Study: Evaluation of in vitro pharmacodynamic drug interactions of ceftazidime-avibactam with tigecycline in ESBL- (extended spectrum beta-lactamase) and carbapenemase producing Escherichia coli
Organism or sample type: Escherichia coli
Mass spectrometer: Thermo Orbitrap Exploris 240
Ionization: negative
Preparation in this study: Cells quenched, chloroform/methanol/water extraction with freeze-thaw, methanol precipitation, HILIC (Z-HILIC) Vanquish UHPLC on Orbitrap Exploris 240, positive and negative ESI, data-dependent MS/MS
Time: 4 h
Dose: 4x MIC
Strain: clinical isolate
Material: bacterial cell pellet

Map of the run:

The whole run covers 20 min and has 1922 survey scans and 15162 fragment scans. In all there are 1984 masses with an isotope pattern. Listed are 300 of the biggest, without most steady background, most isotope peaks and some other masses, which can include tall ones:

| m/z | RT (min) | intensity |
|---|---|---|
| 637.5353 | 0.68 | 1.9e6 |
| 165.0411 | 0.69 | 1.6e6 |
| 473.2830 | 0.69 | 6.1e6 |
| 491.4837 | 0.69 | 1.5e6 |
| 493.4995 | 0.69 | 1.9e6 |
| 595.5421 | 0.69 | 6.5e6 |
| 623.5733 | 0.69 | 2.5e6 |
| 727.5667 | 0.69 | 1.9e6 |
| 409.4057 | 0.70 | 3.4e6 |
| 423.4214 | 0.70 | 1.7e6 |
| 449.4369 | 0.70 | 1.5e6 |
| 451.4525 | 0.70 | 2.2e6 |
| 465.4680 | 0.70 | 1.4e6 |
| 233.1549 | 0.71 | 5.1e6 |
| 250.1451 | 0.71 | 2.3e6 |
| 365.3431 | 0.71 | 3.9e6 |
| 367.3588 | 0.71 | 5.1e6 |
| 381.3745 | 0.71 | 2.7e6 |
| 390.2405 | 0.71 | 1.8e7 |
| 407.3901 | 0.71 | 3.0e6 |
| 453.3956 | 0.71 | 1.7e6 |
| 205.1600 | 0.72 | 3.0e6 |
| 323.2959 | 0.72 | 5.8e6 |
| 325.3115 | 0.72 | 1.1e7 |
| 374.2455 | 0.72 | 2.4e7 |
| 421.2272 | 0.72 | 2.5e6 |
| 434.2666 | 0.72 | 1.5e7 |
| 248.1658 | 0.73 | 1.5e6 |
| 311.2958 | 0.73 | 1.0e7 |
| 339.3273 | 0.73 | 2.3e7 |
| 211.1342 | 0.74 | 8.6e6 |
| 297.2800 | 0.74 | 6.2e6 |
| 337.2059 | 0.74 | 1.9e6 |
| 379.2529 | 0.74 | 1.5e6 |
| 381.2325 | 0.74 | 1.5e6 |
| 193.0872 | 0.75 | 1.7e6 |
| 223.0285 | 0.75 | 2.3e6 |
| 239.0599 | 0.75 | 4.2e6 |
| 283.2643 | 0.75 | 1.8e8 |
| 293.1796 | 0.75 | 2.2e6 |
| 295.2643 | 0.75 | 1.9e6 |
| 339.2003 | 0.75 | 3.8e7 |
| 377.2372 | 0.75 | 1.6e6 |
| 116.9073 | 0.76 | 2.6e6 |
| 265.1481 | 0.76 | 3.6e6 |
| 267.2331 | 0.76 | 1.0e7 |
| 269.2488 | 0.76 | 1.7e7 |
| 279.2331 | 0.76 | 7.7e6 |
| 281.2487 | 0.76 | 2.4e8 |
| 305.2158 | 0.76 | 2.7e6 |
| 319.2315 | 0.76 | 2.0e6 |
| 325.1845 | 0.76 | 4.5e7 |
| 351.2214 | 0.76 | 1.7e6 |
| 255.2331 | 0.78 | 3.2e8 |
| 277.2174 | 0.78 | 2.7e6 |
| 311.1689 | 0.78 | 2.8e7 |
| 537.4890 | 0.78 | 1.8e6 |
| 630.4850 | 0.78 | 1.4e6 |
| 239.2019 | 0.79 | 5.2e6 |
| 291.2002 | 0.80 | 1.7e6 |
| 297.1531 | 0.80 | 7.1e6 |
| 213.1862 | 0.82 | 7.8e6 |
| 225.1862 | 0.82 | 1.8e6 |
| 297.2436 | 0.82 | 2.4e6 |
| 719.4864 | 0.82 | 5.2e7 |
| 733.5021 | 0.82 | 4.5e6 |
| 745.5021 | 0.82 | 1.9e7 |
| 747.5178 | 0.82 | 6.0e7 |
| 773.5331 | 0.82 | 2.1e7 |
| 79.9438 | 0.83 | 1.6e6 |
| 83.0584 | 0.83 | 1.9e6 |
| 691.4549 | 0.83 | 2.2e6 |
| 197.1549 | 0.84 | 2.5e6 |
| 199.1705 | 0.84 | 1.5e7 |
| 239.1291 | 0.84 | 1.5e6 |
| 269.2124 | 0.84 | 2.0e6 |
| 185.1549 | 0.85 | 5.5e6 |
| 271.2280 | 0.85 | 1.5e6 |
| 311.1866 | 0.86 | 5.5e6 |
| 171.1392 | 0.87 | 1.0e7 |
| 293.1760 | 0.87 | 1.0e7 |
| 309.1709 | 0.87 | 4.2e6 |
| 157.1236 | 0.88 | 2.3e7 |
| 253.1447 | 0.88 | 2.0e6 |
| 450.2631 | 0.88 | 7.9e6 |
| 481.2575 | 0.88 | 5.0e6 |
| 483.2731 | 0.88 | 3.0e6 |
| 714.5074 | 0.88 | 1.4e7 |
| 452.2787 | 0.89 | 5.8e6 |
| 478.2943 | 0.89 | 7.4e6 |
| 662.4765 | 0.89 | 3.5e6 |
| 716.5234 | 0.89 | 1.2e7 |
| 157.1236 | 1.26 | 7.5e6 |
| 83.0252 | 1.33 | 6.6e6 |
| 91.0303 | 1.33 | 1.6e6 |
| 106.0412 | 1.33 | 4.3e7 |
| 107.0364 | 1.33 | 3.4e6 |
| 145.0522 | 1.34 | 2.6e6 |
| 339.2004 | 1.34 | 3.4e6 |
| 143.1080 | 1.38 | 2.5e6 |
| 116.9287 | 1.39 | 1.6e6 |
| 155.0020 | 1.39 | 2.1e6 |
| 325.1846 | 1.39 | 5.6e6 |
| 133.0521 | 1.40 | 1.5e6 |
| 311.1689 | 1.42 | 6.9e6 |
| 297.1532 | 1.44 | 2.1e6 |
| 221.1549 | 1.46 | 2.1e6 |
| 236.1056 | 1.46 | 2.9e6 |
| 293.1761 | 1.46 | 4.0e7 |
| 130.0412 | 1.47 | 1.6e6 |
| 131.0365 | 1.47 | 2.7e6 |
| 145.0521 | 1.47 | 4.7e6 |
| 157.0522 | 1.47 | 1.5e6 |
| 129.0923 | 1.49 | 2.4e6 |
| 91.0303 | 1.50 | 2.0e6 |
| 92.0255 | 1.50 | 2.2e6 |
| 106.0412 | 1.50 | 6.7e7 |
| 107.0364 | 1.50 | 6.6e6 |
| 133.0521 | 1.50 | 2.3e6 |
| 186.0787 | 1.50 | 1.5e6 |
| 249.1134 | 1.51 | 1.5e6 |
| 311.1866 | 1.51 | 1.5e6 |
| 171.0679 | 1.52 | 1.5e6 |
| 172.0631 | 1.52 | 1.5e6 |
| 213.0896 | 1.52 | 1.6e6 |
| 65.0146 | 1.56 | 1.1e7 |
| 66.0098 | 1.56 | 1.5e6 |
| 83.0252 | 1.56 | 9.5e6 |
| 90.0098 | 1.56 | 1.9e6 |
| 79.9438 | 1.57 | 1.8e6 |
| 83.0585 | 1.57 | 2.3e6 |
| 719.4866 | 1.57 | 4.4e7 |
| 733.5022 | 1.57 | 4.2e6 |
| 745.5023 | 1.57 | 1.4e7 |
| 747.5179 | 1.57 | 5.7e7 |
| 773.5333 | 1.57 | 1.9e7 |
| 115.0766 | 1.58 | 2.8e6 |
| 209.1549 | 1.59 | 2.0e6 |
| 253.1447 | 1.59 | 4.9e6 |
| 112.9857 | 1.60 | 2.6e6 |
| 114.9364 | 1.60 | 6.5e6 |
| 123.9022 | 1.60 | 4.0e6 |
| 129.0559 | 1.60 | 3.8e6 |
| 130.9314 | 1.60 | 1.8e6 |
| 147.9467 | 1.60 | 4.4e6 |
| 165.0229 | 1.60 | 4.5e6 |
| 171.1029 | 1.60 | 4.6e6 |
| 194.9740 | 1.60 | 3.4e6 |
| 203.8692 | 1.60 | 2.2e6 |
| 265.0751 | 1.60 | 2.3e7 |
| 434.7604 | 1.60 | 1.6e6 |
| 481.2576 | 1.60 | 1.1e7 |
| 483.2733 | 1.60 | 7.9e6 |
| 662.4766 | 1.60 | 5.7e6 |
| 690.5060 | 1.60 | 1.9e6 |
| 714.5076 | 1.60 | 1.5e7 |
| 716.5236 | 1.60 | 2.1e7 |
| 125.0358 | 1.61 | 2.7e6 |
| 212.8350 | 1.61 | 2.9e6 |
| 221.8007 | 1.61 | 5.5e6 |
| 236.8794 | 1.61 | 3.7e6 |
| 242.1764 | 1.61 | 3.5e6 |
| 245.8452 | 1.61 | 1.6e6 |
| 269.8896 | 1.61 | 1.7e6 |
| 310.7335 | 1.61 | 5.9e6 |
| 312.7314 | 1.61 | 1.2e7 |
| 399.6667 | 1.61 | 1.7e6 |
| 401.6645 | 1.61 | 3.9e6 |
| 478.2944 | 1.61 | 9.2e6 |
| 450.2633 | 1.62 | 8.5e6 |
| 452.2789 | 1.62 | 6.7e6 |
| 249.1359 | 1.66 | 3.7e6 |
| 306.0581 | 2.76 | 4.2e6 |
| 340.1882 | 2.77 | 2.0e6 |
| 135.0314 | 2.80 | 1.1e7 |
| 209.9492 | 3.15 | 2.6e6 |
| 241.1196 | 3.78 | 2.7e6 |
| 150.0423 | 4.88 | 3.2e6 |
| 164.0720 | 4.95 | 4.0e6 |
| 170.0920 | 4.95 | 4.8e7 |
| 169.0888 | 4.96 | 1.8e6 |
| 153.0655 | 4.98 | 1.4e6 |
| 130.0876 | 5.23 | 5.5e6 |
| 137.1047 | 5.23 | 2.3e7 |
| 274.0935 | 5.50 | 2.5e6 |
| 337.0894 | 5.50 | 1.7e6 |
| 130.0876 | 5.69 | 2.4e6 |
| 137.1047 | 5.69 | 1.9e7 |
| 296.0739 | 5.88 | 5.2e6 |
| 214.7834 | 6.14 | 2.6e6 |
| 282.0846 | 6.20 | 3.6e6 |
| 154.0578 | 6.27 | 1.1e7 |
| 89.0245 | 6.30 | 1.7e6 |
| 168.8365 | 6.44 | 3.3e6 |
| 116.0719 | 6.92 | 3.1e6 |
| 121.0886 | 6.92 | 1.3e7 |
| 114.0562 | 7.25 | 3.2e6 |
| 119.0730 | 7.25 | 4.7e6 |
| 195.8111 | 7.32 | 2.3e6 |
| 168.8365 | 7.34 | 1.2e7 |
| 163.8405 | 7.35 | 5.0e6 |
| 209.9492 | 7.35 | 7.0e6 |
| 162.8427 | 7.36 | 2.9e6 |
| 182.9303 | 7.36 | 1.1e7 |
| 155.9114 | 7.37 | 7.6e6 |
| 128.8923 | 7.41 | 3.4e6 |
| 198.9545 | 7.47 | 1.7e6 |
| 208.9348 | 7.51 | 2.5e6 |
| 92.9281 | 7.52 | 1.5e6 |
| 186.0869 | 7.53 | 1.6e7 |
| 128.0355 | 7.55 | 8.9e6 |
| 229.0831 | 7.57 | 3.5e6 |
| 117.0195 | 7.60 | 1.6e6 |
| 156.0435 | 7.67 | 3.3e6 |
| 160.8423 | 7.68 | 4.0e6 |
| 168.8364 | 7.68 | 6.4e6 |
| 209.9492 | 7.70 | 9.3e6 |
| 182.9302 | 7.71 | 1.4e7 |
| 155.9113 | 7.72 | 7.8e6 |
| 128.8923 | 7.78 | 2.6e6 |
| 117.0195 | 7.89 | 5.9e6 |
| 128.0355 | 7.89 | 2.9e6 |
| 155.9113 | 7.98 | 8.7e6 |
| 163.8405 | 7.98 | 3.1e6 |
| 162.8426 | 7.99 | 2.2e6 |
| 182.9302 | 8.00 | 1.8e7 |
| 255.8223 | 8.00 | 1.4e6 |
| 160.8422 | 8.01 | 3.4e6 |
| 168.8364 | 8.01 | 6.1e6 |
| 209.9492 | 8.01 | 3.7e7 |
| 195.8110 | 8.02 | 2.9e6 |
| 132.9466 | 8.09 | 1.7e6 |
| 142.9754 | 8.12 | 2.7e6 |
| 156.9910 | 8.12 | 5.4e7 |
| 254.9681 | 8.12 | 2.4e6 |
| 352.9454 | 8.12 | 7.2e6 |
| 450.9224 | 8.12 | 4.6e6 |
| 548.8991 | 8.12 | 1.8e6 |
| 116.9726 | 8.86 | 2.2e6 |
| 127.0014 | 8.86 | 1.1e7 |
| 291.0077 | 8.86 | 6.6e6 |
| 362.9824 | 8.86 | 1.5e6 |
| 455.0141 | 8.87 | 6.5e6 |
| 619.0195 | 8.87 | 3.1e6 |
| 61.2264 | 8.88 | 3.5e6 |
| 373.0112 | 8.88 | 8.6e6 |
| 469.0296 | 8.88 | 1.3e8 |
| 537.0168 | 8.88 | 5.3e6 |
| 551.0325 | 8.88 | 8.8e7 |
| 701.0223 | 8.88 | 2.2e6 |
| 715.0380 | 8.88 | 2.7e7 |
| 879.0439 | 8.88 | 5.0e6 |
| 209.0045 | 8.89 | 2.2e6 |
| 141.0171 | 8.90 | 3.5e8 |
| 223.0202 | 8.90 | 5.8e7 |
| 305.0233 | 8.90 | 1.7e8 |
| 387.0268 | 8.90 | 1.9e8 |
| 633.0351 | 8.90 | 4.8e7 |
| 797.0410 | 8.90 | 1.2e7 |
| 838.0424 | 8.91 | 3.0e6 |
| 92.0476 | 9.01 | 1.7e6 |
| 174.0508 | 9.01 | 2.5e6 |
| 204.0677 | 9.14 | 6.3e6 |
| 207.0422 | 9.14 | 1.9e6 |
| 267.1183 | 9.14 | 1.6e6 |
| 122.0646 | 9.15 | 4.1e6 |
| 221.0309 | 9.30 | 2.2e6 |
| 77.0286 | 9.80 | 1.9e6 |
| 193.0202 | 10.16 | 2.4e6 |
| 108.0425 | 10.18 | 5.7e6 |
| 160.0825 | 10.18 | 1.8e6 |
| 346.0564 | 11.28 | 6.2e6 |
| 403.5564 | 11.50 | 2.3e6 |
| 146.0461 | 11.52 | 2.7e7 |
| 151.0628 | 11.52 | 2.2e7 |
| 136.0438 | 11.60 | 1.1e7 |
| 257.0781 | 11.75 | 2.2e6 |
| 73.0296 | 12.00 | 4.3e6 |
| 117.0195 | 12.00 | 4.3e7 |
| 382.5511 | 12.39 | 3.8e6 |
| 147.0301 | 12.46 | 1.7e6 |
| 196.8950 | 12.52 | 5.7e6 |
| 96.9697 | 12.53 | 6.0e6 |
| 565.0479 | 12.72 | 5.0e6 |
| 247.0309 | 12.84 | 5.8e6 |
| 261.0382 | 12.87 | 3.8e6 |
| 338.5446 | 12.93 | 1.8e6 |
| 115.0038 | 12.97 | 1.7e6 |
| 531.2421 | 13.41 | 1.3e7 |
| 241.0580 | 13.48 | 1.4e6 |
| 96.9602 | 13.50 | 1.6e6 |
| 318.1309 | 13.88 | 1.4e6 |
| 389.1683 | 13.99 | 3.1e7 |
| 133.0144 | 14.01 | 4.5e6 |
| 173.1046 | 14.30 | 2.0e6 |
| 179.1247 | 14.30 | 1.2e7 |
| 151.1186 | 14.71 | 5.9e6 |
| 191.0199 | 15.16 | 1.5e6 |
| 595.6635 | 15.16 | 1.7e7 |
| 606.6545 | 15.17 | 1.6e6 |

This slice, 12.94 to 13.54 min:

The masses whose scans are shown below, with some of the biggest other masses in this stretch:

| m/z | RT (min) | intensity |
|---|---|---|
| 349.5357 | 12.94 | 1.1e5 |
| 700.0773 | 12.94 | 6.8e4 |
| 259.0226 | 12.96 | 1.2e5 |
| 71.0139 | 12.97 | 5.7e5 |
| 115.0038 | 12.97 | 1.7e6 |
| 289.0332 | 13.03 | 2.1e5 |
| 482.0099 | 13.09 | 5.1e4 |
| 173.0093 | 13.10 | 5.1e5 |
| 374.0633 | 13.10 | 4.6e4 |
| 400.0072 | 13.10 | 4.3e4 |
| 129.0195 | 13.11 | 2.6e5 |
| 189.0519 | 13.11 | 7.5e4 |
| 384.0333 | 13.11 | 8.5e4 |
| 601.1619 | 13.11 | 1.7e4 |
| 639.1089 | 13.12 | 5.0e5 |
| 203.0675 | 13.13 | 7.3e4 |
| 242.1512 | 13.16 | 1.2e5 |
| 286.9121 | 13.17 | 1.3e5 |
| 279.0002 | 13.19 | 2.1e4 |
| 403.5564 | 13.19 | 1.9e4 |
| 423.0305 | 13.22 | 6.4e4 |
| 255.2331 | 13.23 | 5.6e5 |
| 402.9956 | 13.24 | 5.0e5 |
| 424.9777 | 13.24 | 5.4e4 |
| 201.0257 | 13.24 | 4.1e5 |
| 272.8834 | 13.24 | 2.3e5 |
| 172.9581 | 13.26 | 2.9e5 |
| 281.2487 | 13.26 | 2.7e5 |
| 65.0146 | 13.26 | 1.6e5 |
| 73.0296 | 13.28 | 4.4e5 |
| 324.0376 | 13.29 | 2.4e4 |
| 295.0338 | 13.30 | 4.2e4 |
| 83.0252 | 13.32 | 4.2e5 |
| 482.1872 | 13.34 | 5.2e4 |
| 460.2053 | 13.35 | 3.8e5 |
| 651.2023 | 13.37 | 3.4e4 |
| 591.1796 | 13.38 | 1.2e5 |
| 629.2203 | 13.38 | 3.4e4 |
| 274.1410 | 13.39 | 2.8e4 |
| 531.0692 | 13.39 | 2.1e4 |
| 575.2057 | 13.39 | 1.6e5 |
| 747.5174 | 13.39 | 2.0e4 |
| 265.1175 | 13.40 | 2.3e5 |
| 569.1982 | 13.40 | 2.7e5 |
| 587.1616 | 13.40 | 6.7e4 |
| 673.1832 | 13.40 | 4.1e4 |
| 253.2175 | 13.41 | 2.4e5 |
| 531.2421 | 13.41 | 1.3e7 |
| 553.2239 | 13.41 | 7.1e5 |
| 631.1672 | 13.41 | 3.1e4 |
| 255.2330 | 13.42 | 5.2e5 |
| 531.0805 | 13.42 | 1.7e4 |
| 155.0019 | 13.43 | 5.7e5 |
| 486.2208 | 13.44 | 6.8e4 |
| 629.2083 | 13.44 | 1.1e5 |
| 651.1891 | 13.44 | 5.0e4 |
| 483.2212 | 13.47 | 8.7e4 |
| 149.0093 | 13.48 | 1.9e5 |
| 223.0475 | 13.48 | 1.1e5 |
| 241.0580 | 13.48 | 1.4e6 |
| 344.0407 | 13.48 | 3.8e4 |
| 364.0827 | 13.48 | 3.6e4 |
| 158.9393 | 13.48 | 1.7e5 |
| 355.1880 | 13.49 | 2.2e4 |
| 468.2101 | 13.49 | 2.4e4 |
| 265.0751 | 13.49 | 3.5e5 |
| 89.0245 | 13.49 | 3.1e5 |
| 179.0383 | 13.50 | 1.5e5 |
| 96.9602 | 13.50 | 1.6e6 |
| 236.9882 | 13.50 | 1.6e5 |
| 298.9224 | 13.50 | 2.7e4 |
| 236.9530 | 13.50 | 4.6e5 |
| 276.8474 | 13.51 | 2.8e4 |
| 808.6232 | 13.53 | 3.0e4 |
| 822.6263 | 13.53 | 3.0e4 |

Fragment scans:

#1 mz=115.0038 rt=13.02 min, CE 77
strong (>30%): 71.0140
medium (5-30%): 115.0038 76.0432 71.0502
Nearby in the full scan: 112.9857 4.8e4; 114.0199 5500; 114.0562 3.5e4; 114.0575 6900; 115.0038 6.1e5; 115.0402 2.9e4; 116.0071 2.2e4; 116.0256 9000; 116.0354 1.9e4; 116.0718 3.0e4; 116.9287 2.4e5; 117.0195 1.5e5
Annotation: C4H3O4-; most likely C4H4O4 as [M-H]-. No structure assigned.
Chance of each structure for C4H4O4 [M-H]-:
  Fumaric acid, O=C(O)C=CC(=O)O, p=41%
  2-methyl-3-oxooxirane-2-carboxylic acid, CC1(C(=O)O)OC1=O, p=5%
  3-hydroxy-4-oxobut-2-enoic acid, O=CC(O)=CC(=O)O, p=5%
  something else, p=49%
Peak formulas, by exact mass:
  71.0140 C3H3O2-
  115.0038 precursor

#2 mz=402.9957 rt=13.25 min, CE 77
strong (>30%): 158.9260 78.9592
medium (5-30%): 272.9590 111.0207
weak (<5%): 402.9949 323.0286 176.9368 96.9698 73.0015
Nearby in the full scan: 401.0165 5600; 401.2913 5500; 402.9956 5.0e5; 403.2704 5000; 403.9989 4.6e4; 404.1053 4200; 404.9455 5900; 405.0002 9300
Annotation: [M-H]- of Uridine 5'-diphosphate (C9H14N2O12P2); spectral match. O=c1ccn(C2OC(COP(=O)(O)OP(=O)(O)O)C(O)C2O)c(=O)[nH]1 No standard was run, so an isomer is possible. Compound class: Nucleosides, nucleotides, and analogues > Pyrimidine nucleotides.
Peak formulas, by exact mass:
  78.9592 O3P- metaphosphate
  96.9698 H2O4P- dihydrogen phosphate
  111.0207 C4H3N2O2-
  402.9949 precursor

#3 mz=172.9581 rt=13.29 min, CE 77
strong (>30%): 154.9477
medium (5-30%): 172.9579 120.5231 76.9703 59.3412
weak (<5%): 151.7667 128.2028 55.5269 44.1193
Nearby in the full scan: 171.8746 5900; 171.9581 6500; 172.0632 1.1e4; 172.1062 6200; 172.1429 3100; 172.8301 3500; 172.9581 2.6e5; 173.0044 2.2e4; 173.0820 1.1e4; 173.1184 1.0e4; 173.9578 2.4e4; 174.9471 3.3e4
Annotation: Ion formula probably C2H5O5S2-. This scan alone may not settle the call.
Peak formulas, by exact mass:
  76.9703 CHO2S-
  154.9477 C2H3O4S2-
  172.9579 precursor

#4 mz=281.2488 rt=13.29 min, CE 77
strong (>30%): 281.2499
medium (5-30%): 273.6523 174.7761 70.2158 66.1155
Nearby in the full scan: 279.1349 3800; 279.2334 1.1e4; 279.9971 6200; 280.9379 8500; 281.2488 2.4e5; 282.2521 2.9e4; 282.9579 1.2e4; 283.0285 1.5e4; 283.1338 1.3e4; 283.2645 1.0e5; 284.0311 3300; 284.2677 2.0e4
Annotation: Composition C18H33O2-; not identified further. This scan alone may not settle the call.

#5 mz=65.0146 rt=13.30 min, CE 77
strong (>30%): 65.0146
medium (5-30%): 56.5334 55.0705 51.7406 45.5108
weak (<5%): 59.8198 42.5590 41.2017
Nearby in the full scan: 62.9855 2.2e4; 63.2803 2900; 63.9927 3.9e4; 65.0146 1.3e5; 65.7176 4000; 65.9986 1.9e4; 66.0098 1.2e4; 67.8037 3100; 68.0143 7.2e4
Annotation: Composition C3HN2-; not identified further. This ion alone may not settle the call.

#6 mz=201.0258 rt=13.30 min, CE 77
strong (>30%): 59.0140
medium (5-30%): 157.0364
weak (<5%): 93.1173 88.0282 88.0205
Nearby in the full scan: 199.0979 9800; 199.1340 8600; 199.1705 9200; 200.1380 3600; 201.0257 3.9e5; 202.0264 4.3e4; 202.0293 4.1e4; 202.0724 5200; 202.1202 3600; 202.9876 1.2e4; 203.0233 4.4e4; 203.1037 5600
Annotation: Ranked ion formulas (unconfirmed): C5H13O4S2- 0.11.

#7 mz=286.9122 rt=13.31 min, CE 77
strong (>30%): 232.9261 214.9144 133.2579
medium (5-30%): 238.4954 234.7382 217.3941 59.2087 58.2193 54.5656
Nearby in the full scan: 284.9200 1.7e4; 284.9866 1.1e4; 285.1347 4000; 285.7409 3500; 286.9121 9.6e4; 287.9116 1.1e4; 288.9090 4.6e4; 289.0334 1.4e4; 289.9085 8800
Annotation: Reads as inorganic or metal-containing ion. This scan alone may not settle the call.

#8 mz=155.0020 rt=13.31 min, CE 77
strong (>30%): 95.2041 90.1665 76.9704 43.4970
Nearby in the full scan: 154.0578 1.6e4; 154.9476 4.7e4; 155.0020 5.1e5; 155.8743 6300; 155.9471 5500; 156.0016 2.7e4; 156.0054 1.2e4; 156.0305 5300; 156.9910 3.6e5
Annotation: Composition C3H7O5S-; not identified further. This scan alone may not settle the call.

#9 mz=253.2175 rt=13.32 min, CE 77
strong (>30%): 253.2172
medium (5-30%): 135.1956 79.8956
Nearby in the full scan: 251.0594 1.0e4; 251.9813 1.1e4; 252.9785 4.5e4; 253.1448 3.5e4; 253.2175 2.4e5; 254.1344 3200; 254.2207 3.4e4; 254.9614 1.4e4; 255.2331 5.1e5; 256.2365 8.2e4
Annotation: Composition C16H29O2-; not identified further. This scan alone may not settle the call.

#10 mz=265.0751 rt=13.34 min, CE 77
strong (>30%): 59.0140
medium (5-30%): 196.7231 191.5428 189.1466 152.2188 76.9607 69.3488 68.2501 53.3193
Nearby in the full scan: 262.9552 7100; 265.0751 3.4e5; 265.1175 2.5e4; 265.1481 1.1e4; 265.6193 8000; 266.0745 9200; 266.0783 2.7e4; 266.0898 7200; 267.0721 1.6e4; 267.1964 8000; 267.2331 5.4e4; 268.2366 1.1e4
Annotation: Ion formula probably C10H17O6S-. This scan alone may not settle the call. Some main peaks are unassigned, so the spectrum may be mixed.

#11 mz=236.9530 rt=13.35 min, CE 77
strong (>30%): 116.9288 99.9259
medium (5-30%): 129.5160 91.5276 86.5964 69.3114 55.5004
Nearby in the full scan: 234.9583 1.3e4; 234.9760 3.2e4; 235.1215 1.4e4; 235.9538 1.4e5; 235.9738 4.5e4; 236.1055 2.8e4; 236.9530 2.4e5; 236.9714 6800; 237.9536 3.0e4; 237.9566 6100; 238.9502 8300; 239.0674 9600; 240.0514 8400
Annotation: Reads as inorganic or metal-containing ion. This scan alone may not settle the call.

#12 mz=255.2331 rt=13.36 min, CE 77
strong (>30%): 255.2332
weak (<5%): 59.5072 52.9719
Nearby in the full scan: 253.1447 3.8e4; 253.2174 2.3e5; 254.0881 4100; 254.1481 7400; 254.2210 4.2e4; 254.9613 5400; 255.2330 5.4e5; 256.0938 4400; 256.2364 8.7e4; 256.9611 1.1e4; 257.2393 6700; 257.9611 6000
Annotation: Ion formula probably C16H31O2-. This scan alone may not settle the call.

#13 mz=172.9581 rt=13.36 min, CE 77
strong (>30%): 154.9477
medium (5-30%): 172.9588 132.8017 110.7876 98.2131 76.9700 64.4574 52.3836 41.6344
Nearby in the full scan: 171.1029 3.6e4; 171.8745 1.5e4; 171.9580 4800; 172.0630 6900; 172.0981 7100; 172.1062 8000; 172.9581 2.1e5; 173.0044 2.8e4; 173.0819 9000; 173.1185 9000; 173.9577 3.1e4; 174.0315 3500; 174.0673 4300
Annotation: Ion formula probably C2H5O5S2-. This scan alone may not settle the call.
Peak formulas, by exact mass:
  76.9700 CHO2S-
  154.9477 C2H3O4S2-
  172.9588 precursor

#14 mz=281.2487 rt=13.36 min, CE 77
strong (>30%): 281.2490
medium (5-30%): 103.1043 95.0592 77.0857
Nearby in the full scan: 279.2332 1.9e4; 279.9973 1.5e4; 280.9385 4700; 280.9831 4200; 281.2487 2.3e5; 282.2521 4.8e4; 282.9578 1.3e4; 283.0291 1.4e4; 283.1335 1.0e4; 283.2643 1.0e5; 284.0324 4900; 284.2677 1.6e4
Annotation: Composition C18H33O2-; not identified further.

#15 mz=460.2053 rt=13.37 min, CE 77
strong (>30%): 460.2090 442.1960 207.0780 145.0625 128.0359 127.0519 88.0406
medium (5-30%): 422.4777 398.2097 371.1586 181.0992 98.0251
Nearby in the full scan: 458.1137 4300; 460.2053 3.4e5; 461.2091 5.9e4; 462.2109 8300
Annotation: Neutral losses: H2O to 442.1960.

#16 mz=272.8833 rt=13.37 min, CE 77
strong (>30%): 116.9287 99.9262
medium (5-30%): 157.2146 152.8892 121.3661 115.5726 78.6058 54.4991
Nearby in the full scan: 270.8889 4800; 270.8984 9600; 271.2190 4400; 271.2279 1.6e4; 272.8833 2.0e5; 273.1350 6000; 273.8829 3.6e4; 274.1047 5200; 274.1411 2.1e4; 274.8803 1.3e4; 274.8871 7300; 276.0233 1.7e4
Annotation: Reads as inorganic or metal-containing ion. This scan alone may not settle the call.

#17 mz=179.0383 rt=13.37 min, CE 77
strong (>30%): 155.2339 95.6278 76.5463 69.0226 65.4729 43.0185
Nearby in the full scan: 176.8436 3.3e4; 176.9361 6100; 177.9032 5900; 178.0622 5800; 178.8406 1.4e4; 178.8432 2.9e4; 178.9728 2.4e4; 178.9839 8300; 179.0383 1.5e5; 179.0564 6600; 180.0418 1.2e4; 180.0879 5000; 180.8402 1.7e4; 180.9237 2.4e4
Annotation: Ion formula probably C6H11O4S-. This scan alone may not settle the call. Some main peaks are unassigned, so the spectrum may be mixed.

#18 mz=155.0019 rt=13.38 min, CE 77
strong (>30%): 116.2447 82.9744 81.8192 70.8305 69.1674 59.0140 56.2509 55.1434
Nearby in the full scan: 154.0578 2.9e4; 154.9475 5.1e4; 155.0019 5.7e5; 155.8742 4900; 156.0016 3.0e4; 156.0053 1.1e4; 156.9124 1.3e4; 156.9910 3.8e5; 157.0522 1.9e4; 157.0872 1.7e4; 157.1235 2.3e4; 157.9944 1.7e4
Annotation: Composition C3H7O5S-; not identified further. This scan alone may not settle the call. Some main peaks are unassigned, so the spectrum may be mixed.

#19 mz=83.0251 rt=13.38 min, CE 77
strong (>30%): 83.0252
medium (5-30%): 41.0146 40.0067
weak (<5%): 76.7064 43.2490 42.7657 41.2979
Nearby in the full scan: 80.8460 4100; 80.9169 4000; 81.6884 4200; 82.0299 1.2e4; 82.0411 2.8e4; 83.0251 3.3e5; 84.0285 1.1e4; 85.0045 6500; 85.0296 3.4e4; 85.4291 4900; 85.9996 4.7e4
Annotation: C3H3N2O-; most likely C3H4N2O as [M-H]-. No structure assigned.
Chance of each structure for C3H4N2O [M-H]-:
  N-cyanoacetamide, CC(=O)NC#N, p=45%
  something else, p=55%

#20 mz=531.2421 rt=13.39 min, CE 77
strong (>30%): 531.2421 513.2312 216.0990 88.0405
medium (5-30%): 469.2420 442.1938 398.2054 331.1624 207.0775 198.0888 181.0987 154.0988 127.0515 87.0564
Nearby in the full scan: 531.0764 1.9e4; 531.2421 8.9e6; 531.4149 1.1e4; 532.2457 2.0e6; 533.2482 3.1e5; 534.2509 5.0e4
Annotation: [M-H]- of C21H36N6O10; a weak lead is CC(N)C(=O)NC(CCC(=O)NC(CCCC(N)C(=O)O)C(=O)NC(C)C(=O)NC(C)C(=O)O)C(=O)O or something close to it. Likely class: Carboxylic acids and derivatives.
Chance of each structure for C21H36N6O10 [M-H]-:
  CC(N)C(=O)NC(CCC(=O)NC(CCCC(N)C(=O)O)C(=O)NC(C)C(=O)NC(C)C(=O)O)C(=O)O, p=26%
  something else, p=74%
Peak formulas, by exact mass:
  87.0564 C3H7N2O-
  88.0405 C3H6NO2-
  127.0515 C5H7N2O2-
  154.0988 C7H12N3O-
  181.0987 C9H13N2O2-
  198.0888 C8H12N3O3-
  207.0775 C10H11N2O3-
  216.0990 C8H14N3O4-
  398.2054 C17H28N5O6-
  442.1938 C18H28N5O8-
  469.2420 C20H33N6O7-
  513.2312 C21H33N6O9-
  531.2421 precursor

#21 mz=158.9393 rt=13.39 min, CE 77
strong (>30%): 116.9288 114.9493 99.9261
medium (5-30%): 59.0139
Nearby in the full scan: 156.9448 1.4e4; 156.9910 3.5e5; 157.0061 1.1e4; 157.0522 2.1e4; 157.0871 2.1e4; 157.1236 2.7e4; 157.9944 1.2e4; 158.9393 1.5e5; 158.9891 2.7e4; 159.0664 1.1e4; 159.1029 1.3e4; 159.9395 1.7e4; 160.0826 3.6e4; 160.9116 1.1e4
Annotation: Reads as inorganic or metal-containing ion.

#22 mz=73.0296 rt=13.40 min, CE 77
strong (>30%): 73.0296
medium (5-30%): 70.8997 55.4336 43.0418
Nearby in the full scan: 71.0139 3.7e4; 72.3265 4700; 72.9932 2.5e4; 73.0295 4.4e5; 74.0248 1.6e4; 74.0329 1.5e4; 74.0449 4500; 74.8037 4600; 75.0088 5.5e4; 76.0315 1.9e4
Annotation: Composition C3H5O2-; not identified further. This scan alone may not settle the call.

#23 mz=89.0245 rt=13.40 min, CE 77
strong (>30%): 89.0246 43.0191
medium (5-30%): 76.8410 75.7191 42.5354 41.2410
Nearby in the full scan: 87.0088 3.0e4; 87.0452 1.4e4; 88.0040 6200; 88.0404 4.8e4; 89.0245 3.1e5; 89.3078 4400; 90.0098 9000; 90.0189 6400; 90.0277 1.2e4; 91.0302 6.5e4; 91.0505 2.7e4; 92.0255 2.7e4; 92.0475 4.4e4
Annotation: Composition C3H5O3-; not identified further. This scan alone may not settle the call.

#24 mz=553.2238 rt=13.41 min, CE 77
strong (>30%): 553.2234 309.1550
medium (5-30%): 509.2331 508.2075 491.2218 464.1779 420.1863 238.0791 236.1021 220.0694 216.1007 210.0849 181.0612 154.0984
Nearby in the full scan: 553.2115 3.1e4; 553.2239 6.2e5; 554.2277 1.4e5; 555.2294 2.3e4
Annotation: Comes out with scan 20, and the two masses fit one molecule, C21H36N6O10, as [M-H]- there and [M+Na-2H]- here. The ion is then C21H34N6NaO10-.
Peak formulas, by exact mass:
  154.0984 C7H12N3O-
  181.0612 C8H9N2O3-
  216.1007 C11H15NNaO2-
  220.0694 C5H10N5O5-
  236.1021 C9H15N3NaO3-
  509.2331 C20H34N6NaO8-
  553.2234 precursor

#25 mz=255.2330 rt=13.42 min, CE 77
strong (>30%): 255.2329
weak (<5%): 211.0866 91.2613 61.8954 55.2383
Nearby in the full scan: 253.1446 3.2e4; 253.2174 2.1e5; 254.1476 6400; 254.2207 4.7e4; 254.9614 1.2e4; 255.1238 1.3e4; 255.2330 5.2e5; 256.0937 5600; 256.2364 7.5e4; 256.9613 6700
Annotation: Ion formula probably C16H31O2-. This scan alone may not settle the call.

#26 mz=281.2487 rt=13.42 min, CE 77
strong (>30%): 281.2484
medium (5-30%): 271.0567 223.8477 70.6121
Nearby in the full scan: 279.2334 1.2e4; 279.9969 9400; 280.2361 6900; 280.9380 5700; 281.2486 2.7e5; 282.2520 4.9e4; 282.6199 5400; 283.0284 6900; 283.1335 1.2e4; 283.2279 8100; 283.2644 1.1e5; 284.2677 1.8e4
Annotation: Composition C18H33O2-; not identified further. This scan alone may not settle the call.

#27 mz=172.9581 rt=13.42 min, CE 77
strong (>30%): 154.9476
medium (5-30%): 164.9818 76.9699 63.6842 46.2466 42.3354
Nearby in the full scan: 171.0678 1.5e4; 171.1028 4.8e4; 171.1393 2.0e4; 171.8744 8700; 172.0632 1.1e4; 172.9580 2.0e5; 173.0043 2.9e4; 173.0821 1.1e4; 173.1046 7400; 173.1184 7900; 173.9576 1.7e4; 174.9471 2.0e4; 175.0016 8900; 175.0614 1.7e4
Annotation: Ion formula probably C2H5O5S2-. This scan alone may not settle the call.
Peak formulas, by exact mass:
  76.9699 CHO2S-
  154.9476 C2H3O4S2-

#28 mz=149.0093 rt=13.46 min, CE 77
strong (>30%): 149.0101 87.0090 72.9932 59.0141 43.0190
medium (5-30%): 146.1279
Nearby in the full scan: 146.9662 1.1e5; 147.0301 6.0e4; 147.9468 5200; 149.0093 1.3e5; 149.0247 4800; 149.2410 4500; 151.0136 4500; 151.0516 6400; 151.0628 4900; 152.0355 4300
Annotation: Composition C4H5O6-; not identified further. Likely class: Organooxygen compounds.
Peak formulas, by exact mass:
  43.0190 C2H3O-
  59.0141 C2H3O2-
  72.9932 C2HO3-
  87.0090 C3H3O3-
  149.0101 precursor

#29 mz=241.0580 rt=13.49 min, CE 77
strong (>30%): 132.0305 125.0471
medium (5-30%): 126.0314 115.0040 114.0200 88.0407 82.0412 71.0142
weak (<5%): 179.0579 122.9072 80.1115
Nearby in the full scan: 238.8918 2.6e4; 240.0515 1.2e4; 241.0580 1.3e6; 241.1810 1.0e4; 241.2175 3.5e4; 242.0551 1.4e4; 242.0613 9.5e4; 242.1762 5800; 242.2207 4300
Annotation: C8H9N4O5-; most likely C8H10N4O5 as [M-H]-. No structure assigned. Likely class: Carboxylic acids and derivatives.
Chance of each structure for C8H10N4O5 [M-H]-:
  2-[[2-(1,2,4-triazol-1-yl)acetyl]amino]butanedioic acid, O=C(O)CC(NC(=O)Cn1cncn1)C(=O)O, p=38%
  2-[[2-(triazol-1-yl)acetyl]amino]butanedioic acid, O=C(O)CC(NC(=O)Cn1ccnn1)C(=O)O, p=4%
  something else, p=58%
Peak formulas, by exact mass:
  71.0142 C3H3O2-
  82.0412 C3H4N3-
  88.0407 C3H6NO2-
  114.0200 C4H4NO3-
  115.0040 C4H3O4-
  125.0471 C4H5N4O-
  126.0314 C4H4N3O2-
  132.0305 C4H6NO4-

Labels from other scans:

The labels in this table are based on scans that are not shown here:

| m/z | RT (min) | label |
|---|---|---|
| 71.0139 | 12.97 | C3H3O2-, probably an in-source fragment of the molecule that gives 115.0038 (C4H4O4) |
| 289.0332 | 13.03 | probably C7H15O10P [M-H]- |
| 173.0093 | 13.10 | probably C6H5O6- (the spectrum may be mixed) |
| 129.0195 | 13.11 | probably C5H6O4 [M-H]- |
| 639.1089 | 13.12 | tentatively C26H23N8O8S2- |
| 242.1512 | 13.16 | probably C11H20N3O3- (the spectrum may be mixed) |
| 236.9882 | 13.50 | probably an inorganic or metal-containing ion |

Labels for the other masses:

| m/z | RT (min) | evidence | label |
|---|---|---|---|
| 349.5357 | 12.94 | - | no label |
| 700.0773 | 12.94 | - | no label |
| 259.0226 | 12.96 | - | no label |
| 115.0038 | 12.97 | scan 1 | probably C4H4O4 [M-H]- |
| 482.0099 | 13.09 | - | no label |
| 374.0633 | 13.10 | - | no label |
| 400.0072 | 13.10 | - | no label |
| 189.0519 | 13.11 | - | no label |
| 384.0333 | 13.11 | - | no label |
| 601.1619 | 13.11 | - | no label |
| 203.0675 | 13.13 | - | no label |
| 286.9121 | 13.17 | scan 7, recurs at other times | probably an inorganic or metal-containing ion (perhaps background, or a peak's tail) |
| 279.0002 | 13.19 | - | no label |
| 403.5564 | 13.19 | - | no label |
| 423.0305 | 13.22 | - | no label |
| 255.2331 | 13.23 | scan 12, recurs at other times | tentatively C16H31O2- (perhaps background, or a peak's tail) |
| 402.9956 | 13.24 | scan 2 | putatively Uridine 5'-diphosphate, C9H14N2O12P2 [M-H]- |
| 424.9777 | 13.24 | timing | probably [M+Na-2H]- of the molecule that gives 402.9956 (putatively Uridine 5'-diphosphate) |
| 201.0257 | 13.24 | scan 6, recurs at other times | no label (perhaps background, or a peak's tail) |
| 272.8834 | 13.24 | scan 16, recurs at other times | probably an inorganic or metal-containing ion (perhaps background, or a peak's tail) |
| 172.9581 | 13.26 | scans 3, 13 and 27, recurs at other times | tentatively C2H5O5S2- (perhaps background, or a peak's tail) |
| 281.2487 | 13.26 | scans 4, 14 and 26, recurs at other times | probably C18H33O2- (perhaps background, or a peak's tail) |
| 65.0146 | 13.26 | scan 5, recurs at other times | probably C3HN2- (perhaps background, or a peak's tail) |
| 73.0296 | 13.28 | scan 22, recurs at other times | probably C3H5O2- (perhaps background, or a peak's tail) |
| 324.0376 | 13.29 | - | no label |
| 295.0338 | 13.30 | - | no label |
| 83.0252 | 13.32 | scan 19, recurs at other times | probably C3H4N2O [M-H]- (perhaps background, or a peak's tail) |
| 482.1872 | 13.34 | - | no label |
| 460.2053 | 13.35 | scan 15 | no label |
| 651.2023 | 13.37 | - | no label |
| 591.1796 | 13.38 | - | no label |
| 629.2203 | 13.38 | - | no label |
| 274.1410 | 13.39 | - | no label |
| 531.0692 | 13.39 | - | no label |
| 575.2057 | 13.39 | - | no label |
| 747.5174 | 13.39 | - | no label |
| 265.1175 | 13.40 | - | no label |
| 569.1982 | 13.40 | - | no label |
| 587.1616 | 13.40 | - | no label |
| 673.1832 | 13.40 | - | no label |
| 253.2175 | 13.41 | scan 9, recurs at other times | probably C16H29O2- (perhaps background, or a peak's tail) |
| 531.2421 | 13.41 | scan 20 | tentatively CC(N)C(=O)NC(CCC(=O)NC(CCCC(N)C(=O)O)C(=O)NC(C)C(=O)NC(C)C(=O)O)C(=O)O or an isomer, C21H36N6O10 [M-H]- |
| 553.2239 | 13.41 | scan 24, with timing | probably [M+Na-2H]- of the molecule that gives 531.2421 (C21H36N6O10) |
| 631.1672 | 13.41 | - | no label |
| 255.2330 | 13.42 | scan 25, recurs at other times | tentatively C16H31O2- (perhaps background, or a peak's tail) |
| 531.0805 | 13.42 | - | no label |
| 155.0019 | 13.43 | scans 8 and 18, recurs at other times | probably C3H7O5S- (perhaps background, or a peak's tail) |
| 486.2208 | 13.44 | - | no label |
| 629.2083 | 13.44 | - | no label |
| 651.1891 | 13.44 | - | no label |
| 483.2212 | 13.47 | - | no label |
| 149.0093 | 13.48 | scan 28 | C4H5O6- |
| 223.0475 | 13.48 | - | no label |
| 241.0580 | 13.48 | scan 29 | probably C8H10N4O5 [M-H]- |
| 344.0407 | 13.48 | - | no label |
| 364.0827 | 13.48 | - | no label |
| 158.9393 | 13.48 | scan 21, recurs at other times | probably an inorganic or metal-containing ion (perhaps background, or a peak's tail) |
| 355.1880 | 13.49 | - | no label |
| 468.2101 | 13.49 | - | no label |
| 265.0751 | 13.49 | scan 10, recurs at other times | tentatively C10H17O6S- (the spectrum may be mixed) (perhaps background, or a peak's tail) |
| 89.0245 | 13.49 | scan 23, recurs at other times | probably C3H5O3- (perhaps background, or a peak's tail) |
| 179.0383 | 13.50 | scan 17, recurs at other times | tentatively C6H11O4S- (the spectrum may be mixed) (perhaps background, or a peak's tail) |
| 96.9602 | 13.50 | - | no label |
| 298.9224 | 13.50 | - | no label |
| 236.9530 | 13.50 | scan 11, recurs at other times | probably an inorganic or metal-containing ion (perhaps background, or a peak's tail) |
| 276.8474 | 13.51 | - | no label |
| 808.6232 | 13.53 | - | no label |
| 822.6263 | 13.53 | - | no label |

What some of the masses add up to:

- At 12.97 min, 2 masses probably come from one molecule, C4H4O4: 115.0038 [M-H]- and 71.0139 fragment.
- At 13.24 min, 2 masses probably come from one molecule, putatively Uridine 5'-diphosphate (C9H14N2O12P2): 402.9956 [M-H]- and 424.9777 [M+Na-2H]-.
- At 13.41 min, 2 masses probably come from one molecule, tentatively CC(N)C(=O)NC(CCC(=O)NC(CCCC(N)C(=O)O)C(=O)NC(C)C(=O)NC(C)C(=O)O)C(=O)O or an isomer (C21H36N6O10): 531.2421 [M-H]- and 553.2239 [M+Na-2H]-.